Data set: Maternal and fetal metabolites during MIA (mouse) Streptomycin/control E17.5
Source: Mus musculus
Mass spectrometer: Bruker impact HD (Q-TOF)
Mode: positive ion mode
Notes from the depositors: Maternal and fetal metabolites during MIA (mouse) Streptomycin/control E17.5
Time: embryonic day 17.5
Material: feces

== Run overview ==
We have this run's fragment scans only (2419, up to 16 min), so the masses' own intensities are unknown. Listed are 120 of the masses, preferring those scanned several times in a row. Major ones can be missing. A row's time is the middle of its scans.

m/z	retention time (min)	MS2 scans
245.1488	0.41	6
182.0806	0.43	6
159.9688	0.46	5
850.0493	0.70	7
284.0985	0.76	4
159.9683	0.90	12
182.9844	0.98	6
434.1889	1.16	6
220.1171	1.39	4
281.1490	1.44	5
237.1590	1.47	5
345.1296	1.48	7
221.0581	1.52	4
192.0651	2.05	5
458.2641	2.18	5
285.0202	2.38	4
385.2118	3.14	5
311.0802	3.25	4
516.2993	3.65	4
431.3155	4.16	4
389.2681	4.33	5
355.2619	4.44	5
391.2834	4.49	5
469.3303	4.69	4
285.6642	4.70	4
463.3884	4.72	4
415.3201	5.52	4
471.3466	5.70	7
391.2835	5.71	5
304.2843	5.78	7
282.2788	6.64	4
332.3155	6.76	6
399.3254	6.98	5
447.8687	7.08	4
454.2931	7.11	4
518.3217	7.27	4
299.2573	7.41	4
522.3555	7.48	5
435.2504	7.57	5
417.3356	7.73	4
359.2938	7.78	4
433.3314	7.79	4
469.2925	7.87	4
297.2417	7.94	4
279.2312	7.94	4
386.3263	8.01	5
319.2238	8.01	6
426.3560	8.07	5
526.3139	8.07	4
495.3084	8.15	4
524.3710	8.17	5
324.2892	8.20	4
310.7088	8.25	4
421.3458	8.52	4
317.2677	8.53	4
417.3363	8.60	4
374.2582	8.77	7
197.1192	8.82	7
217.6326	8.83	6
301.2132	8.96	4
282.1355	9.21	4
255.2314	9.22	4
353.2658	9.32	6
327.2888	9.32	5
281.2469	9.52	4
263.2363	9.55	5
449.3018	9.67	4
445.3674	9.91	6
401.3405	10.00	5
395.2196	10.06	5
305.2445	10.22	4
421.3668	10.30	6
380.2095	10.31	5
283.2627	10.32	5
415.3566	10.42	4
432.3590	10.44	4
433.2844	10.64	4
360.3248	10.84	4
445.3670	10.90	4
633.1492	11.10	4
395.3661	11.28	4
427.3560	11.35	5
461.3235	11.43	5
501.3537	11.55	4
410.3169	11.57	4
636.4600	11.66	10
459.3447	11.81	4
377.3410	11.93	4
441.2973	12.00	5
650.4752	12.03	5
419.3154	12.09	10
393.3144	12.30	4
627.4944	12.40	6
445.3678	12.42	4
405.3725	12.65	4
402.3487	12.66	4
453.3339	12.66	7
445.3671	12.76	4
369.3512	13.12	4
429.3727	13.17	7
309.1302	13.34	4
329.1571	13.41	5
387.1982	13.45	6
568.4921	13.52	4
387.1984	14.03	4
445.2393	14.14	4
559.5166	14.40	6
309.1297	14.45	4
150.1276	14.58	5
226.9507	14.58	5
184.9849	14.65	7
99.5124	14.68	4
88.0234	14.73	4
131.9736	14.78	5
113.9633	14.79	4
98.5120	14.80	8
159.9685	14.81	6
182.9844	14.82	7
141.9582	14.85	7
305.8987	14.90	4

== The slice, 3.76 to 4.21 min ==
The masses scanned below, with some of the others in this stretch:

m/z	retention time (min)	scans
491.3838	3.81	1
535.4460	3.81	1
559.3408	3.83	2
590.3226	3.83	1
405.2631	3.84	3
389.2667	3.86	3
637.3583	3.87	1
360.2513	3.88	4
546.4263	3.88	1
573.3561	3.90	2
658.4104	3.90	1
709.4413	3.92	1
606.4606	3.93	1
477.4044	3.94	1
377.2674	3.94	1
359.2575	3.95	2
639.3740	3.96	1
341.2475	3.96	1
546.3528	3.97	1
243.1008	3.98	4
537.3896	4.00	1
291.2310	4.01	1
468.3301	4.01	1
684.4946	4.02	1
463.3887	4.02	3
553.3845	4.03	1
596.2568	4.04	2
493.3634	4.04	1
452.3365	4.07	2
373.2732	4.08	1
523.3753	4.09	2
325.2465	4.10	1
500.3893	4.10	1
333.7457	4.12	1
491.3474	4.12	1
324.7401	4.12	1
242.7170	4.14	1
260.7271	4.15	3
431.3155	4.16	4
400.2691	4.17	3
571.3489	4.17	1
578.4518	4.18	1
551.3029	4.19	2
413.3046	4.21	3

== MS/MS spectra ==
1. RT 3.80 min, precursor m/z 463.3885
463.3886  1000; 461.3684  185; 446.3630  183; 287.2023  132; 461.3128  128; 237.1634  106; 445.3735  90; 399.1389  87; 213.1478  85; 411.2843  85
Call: Tentative composition C28H51N2O3+.

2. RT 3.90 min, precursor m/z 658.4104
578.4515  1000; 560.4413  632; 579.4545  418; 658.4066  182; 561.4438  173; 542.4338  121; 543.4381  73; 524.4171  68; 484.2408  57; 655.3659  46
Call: Tentative composition C33H60N3O8S+. Confidence 0.61.
Structure candidates for C33H59N3O8S [M+H]+, most likely first: CC(=O)NCCCCNCCCNC(=O)CCC(C)C1CCC2C3C(O)CC4CC(OS(=O)(=O)O)CCC4(C)C3CC(O)C12C (in silico), p=8% | CC(=O)NCCCNCCCCNC(=O)CCC(C)C1CCC2C3C(O)CC4CC(OS(=O)(=O)O)CCC4(C)C3CC(O)C12C (in silico), p=4% | CC(=O)NCCCCNCCCNC(=O)CCC(C)C1CCC2C3C(OS(=O)(=O)O)CC4CC(O)CCC4(C)C3CC(O)C12C (in silico), p=3% | not listed, p=85%
Peaks: 542.4338 = C30H60N3O3S+ (C3O5 lost) | 560.4413 = C33H58N3O4+ (H2O4S lost) | 578.4515 = C33H60N3O5+ (SO3 lost) | 658.4066 = C33H60N3O8S+ precursor

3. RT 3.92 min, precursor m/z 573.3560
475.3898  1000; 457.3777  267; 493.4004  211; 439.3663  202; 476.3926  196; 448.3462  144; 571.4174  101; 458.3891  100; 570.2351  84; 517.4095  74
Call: C29H53N2O7S+; most likely C29H52N2O7S as [M+H]+. No structure assigned. Confidence 0.90. Class: Steroids and steroid derivatives. A better scan would help confirm this.
Structure candidates for C29H52N2O7S [M+H]+, most likely first: CC(CCC(=O)NCCCCCN)C1CCC2C3C(O)CC4CC(OS(=O)(=O)O)CCC4(C)C3CC(O)C12C (in silico), p=15% | not listed, p=85%
Peaks: 448.3462 = C27H48N2OS+• | 475.3898 = C29H51N2O3+ (H2O4S lost) | 493.4004 = C29H53N2O4+ (SO3 lost)

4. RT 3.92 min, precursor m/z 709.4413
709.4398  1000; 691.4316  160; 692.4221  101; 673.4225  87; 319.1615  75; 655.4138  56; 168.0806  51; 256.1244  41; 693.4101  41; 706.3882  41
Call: Precursor loses H2O to 691.4316. No confident formula. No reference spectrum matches.

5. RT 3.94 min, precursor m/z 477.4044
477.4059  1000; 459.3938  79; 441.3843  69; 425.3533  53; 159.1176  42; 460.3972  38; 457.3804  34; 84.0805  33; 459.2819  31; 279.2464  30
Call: Tentative composition C29H53N2O3+.

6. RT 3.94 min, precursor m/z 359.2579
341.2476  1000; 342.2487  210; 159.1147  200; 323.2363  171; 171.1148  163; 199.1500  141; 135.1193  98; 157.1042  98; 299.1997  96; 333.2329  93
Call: Precursor loses H2O to 341.2476, 2 H2O to 323.2363. Candidate ion formulas, none certain: C23H35O3+ 0.65. Assuming C23H35O3+: assigned ions: 341.2476 C23H33O2+, 323.2363 C23H31O+, 299.1997 C20H27O2+. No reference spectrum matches.

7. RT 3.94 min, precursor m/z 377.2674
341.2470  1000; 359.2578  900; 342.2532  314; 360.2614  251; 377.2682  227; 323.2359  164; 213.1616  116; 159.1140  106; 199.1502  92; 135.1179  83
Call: Ion formula C23H37O4+; adduct and structure open. A better scan would help confirm this. Confidence 0.96.
Peaks: 323.2359 = C23H31O+ (3 H2O lost) | 341.2470 = C23H33O2+ (2 H2O lost) | 359.2578 = C23H35O3+ (H2O lost) | 377.2682 = C23H37O4+ precursor

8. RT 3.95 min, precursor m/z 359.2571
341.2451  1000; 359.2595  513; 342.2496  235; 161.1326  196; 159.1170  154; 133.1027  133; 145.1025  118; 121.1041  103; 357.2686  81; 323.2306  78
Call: Precursor loses H2O to 341.2451. Fragments with one fitting formula: 161.1326 C12H17+, 159.1170 C12H15+. No confident formula. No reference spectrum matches.

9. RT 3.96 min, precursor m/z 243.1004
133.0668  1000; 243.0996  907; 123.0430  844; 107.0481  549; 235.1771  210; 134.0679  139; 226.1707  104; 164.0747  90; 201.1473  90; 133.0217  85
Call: Ion formula C15H15O3+; adduct and structure open. A better scan would help confirm this.

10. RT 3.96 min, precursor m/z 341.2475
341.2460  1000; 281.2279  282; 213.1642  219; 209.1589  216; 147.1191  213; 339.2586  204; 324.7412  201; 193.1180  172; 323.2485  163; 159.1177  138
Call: Tentative composition C23H33O2+. A better scan would help confirm this. Much of the strong signal is not assigned to this ion.

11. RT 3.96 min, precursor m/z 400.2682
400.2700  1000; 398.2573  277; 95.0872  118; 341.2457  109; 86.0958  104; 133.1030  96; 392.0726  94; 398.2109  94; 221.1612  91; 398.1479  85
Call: Tentative composition C21H38NO6+.

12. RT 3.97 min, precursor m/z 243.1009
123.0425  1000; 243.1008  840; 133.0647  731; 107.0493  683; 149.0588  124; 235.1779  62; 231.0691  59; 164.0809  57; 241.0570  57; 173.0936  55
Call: C15H15O3+; most likely C15H14O3 as [M+H]+. No structure assigned. A better scan would help confirm this. Confidence 0.80.
Structure candidates for C15H14O3 [M+H]+, most likely first: Equol, Oc1ccc(C2COc3cc(O)ccc3C2)cc1, p=32% | 3-(3-hydroxyphenyl)-3,4-dihydro-2H-1-benzopyran-7-ol, Oc1cccc(C2COc3cc(O)ccc3C2)c1, p=12% | 2-(2-hydroxyphenyl)-3,4-dihydro-2H-chromen-7-ol, Oc1ccc2c(c1)OC(c1ccccc1O)CC2, p=3% | not listed, p=53%
Peaks: 107.0493 = C7H7O+ (C8H8O2 lost) | 133.0647 = C9H9O+ (C6H6O2 lost) | 149.0588 = C9H9O2+ (C6H6O lost) | 243.1008 = C15H15O3+ precursor

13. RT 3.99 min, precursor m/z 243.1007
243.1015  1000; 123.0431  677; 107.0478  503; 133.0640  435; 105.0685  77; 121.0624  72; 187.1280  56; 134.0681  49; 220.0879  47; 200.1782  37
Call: C15H15O3+; most likely C15H14O3 as [M+H]+. No structure assigned. A better scan would help confirm this. Confidence 0.80.
Structure candidates for C15H14O3 [M+H]+, most likely first: Equol, Oc1ccc(C2COc3cc(O)ccc3C2)cc1, p=32% | 3-(3-hydroxyphenyl)-3,4-dihydro-2H-1-benzopyran-7-ol, Oc1cccc(C2COc3cc(O)ccc3C2)c1, p=12% | 2-(2-hydroxyphenyl)-3,4-dihydro-2H-chromen-7-ol, Oc1ccc2c(c1)OC(c1ccccc1O)CC2, p=3% | not listed, p=53%
Peaks: 123.0431 = C7H7O2+ (C8H8O lost) | 133.0640 = C9H9O+ (C6H6O2 lost) | 243.1015 = C15H15O3+ precursor

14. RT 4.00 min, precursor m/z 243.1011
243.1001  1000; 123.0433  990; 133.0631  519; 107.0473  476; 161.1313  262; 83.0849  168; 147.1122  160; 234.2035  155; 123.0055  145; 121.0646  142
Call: C15H15O3+; most likely C15H14O3 as [M+H]+. No structure assigned.

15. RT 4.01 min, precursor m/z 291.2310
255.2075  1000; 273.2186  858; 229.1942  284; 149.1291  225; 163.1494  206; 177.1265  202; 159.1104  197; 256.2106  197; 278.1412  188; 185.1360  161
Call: Ion formula C19H31O2+; adduct and structure open.

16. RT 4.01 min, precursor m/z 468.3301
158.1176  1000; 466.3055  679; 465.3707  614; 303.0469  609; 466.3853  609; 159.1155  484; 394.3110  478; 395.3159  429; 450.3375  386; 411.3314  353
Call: Fragments with one fitting formula: 158.1176 C8H16NO2+. No confident formula. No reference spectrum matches.

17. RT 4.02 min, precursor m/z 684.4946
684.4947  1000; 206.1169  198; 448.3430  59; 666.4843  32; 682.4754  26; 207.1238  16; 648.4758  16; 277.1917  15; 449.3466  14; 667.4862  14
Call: C40H66N3O6+; most likely C40H65N3O6 as [M+H]+. No structure assigned. Confidence 0.81. Class: Steroids and steroid derivatives.
Structure candidates for C40H65N3O6 [M+H]+, most likely first: CC(CCC(=O)NCCCCNCCCNC(=O)CCc1ccc(O)cc1)C1CCC2C3C(O)CC4CC(O)CCC4(C)C3CC(O)C12C (in silico), p=10% | CC(CCC(=O)NCCCCNCCCNC(=O)CCc1ccc(O)cc1)C1CCC2C3C(O)C(O)C4CC(O)CCC4(C)C3CCC12C (in silico), p=4% | CC(CCC(=O)NCCCNCCCCNC(=O)CCc1ccc(O)cc1)C1CCC2C3C(O)CC4CC(O)CCC4(C)C3CC(O)C12C (in silico), p=3% | not listed, p=83%
Peaks: 206.1169 = C12H16NO2+ | 448.3430 = C30H44N2O+• | 666.4843 = C40H64N3O5+ (H2O lost) | 684.4947 = C40H66N3O6+ precursor

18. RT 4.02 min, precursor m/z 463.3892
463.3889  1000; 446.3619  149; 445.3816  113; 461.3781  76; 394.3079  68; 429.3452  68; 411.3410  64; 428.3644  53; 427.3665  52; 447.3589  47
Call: Tentative composition C28H51N2O3+.

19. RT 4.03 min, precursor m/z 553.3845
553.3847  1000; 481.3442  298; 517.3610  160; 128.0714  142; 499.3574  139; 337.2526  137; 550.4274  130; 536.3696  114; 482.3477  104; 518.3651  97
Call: Tentative composition C30H53N2O7+.

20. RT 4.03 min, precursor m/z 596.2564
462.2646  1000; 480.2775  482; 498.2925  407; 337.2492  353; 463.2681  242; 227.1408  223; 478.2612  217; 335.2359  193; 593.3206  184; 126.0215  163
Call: Tentative composition C26H46NO10S2+. The call may need more than this one scan.

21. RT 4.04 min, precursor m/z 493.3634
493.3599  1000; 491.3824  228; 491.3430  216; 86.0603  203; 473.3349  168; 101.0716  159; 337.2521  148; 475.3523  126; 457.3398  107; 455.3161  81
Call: Tentative composition C28H49N2O5+.

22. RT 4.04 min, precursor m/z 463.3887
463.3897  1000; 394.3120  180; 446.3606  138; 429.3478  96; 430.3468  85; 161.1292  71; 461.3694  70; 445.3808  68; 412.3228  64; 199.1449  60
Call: Tentative composition C28H51N2O3+. A better scan would help confirm this.

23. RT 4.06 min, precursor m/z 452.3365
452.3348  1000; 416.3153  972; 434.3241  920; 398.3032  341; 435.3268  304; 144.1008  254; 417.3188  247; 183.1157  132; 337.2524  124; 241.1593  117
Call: C26H46NO5+; most likely C26H45NO5 as [M+H]+. No structure assigned. Confidence 0.80.
Peaks: 144.1008 = C7H14NO2+ | 183.1157 = C14H15+ | 337.2524 = C24H33O+ | 398.3032 = C26H40NO2+ (3 H2O lost) | 416.3153 = C26H42NO3+ (2 H2O lost) | 434.3241 = C26H44NO4+ (H2O lost) | 452.3348 = C26H46NO5+ precursor

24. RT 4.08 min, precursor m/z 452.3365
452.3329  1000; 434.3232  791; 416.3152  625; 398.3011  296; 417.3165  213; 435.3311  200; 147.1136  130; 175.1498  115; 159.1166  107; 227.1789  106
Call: Precursor loses 2 H2O to 416.3152. Fragments with one fitting formula: 159.1166 C12H15+. No confident formula. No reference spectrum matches.

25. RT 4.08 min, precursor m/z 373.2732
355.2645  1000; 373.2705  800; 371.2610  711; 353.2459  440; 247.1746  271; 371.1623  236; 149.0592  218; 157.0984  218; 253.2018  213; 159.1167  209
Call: Tentative composition C24H37O3+. Much of the strong signal is not assigned to this ion.

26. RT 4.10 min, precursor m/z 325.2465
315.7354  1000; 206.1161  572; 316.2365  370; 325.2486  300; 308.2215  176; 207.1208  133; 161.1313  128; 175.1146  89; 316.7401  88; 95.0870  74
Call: No confident formula. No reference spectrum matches.

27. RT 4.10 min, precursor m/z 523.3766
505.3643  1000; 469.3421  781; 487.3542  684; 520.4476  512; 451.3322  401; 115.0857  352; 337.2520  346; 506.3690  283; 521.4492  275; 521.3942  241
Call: Precursor loses H2O to 505.3643, 2 H2O to 487.3542. Fragments with one fitting formula: 115.0857 C5H11N2O+. No confident formula. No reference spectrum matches.

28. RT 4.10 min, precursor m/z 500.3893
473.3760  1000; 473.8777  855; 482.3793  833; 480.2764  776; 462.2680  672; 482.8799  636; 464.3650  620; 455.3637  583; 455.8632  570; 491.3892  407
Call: Precursor loses H2O to 482.3793. No confident formula. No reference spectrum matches.

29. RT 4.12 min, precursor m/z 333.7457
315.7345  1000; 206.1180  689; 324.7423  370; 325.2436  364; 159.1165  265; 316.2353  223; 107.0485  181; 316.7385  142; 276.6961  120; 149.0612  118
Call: Precursor loses H2O to 315.7345. Fragments with one fitting formula: 107.0485 C7H7O+. No confident formula. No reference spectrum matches.

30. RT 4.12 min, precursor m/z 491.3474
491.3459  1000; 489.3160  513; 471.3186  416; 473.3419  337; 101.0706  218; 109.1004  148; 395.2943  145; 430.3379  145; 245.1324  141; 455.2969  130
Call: Fragments with one fitting formula: 109.1004 C8H13+, 101.0706 C4H9N2O+. No confident formula. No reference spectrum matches.

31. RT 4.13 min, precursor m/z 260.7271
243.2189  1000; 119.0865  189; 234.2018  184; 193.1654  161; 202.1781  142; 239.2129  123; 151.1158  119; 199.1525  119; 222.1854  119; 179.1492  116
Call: No confident formula. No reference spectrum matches.

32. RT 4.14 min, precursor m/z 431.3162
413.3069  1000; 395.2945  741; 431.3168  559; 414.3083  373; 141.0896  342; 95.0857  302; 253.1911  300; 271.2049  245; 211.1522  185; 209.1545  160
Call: Tentative composition C27H43O4+.

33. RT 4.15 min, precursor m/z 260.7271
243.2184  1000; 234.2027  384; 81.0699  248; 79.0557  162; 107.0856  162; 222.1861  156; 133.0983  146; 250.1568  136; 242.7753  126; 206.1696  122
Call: No confident formula. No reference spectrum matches.

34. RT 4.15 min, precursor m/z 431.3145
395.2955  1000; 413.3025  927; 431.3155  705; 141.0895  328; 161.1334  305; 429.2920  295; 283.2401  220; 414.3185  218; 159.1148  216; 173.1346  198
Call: Ion formula C27H43O4+; adduct and structure open.

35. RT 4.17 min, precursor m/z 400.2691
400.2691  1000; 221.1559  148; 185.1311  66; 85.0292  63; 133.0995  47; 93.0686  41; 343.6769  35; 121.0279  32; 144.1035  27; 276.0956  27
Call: No confident formula. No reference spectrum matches.

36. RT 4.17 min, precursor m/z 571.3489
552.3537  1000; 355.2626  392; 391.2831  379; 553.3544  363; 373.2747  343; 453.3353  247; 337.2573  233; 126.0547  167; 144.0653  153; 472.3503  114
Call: Fragments with one fitting formula: 144.0653 C6H10NO3+, 126.0547 C6H8NO2+. No confident formula. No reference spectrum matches.

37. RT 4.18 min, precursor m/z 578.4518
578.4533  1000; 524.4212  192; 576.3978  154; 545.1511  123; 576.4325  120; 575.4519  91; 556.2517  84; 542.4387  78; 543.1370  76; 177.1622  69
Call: Precursor loses 3 H2O to 524.4212. No confident formula. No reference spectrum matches.

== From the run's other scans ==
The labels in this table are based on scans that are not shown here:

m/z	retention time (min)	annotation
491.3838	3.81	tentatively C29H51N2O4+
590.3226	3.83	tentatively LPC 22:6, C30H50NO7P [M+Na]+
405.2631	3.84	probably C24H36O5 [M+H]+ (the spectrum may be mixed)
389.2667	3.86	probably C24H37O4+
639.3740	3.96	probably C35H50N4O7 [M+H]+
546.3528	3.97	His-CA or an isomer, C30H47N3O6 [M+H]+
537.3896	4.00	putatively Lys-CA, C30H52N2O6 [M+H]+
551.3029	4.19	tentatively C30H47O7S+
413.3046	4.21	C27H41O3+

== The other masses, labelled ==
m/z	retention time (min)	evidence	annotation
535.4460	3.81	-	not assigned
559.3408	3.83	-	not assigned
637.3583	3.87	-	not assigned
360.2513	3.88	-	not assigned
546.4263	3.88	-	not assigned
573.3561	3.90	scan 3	probably C29H52N2O7S [M+H]+
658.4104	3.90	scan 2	tentatively C33H60N3O8S+
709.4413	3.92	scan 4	not assigned
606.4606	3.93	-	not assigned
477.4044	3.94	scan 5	tentatively C29H53N2O3+
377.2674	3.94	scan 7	probably C23H37O4+
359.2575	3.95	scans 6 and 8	not assigned
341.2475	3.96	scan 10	tentatively C23H33O2+ (the spectrum may be mixed)
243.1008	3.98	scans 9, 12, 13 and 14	probably C15H14O3 [M+H]+
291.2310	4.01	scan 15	probably C19H31O2+
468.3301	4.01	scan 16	not assigned
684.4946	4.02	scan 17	probably C40H65N3O6 [M+H]+
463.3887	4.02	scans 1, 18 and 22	tentatively C28H51N2O3+
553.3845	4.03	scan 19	tentatively C30H53N2O7+
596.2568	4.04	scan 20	tentatively C26H46NO10S2+
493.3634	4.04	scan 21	tentatively C28H49N2O5+
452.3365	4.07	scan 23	probably C26H45NO5 [M+H]+
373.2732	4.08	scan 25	tentatively C24H37O3+ (the spectrum may be mixed)
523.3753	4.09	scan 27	not assigned
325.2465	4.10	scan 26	not assigned
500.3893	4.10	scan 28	not assigned
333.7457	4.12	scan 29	not assigned
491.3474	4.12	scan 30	not assigned
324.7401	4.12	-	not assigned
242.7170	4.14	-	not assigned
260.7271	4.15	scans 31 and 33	not assigned
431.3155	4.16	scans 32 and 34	tentatively C27H43O4+
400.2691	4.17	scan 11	tentatively C21H38NO6+
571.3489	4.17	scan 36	not assigned
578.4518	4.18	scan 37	not assigned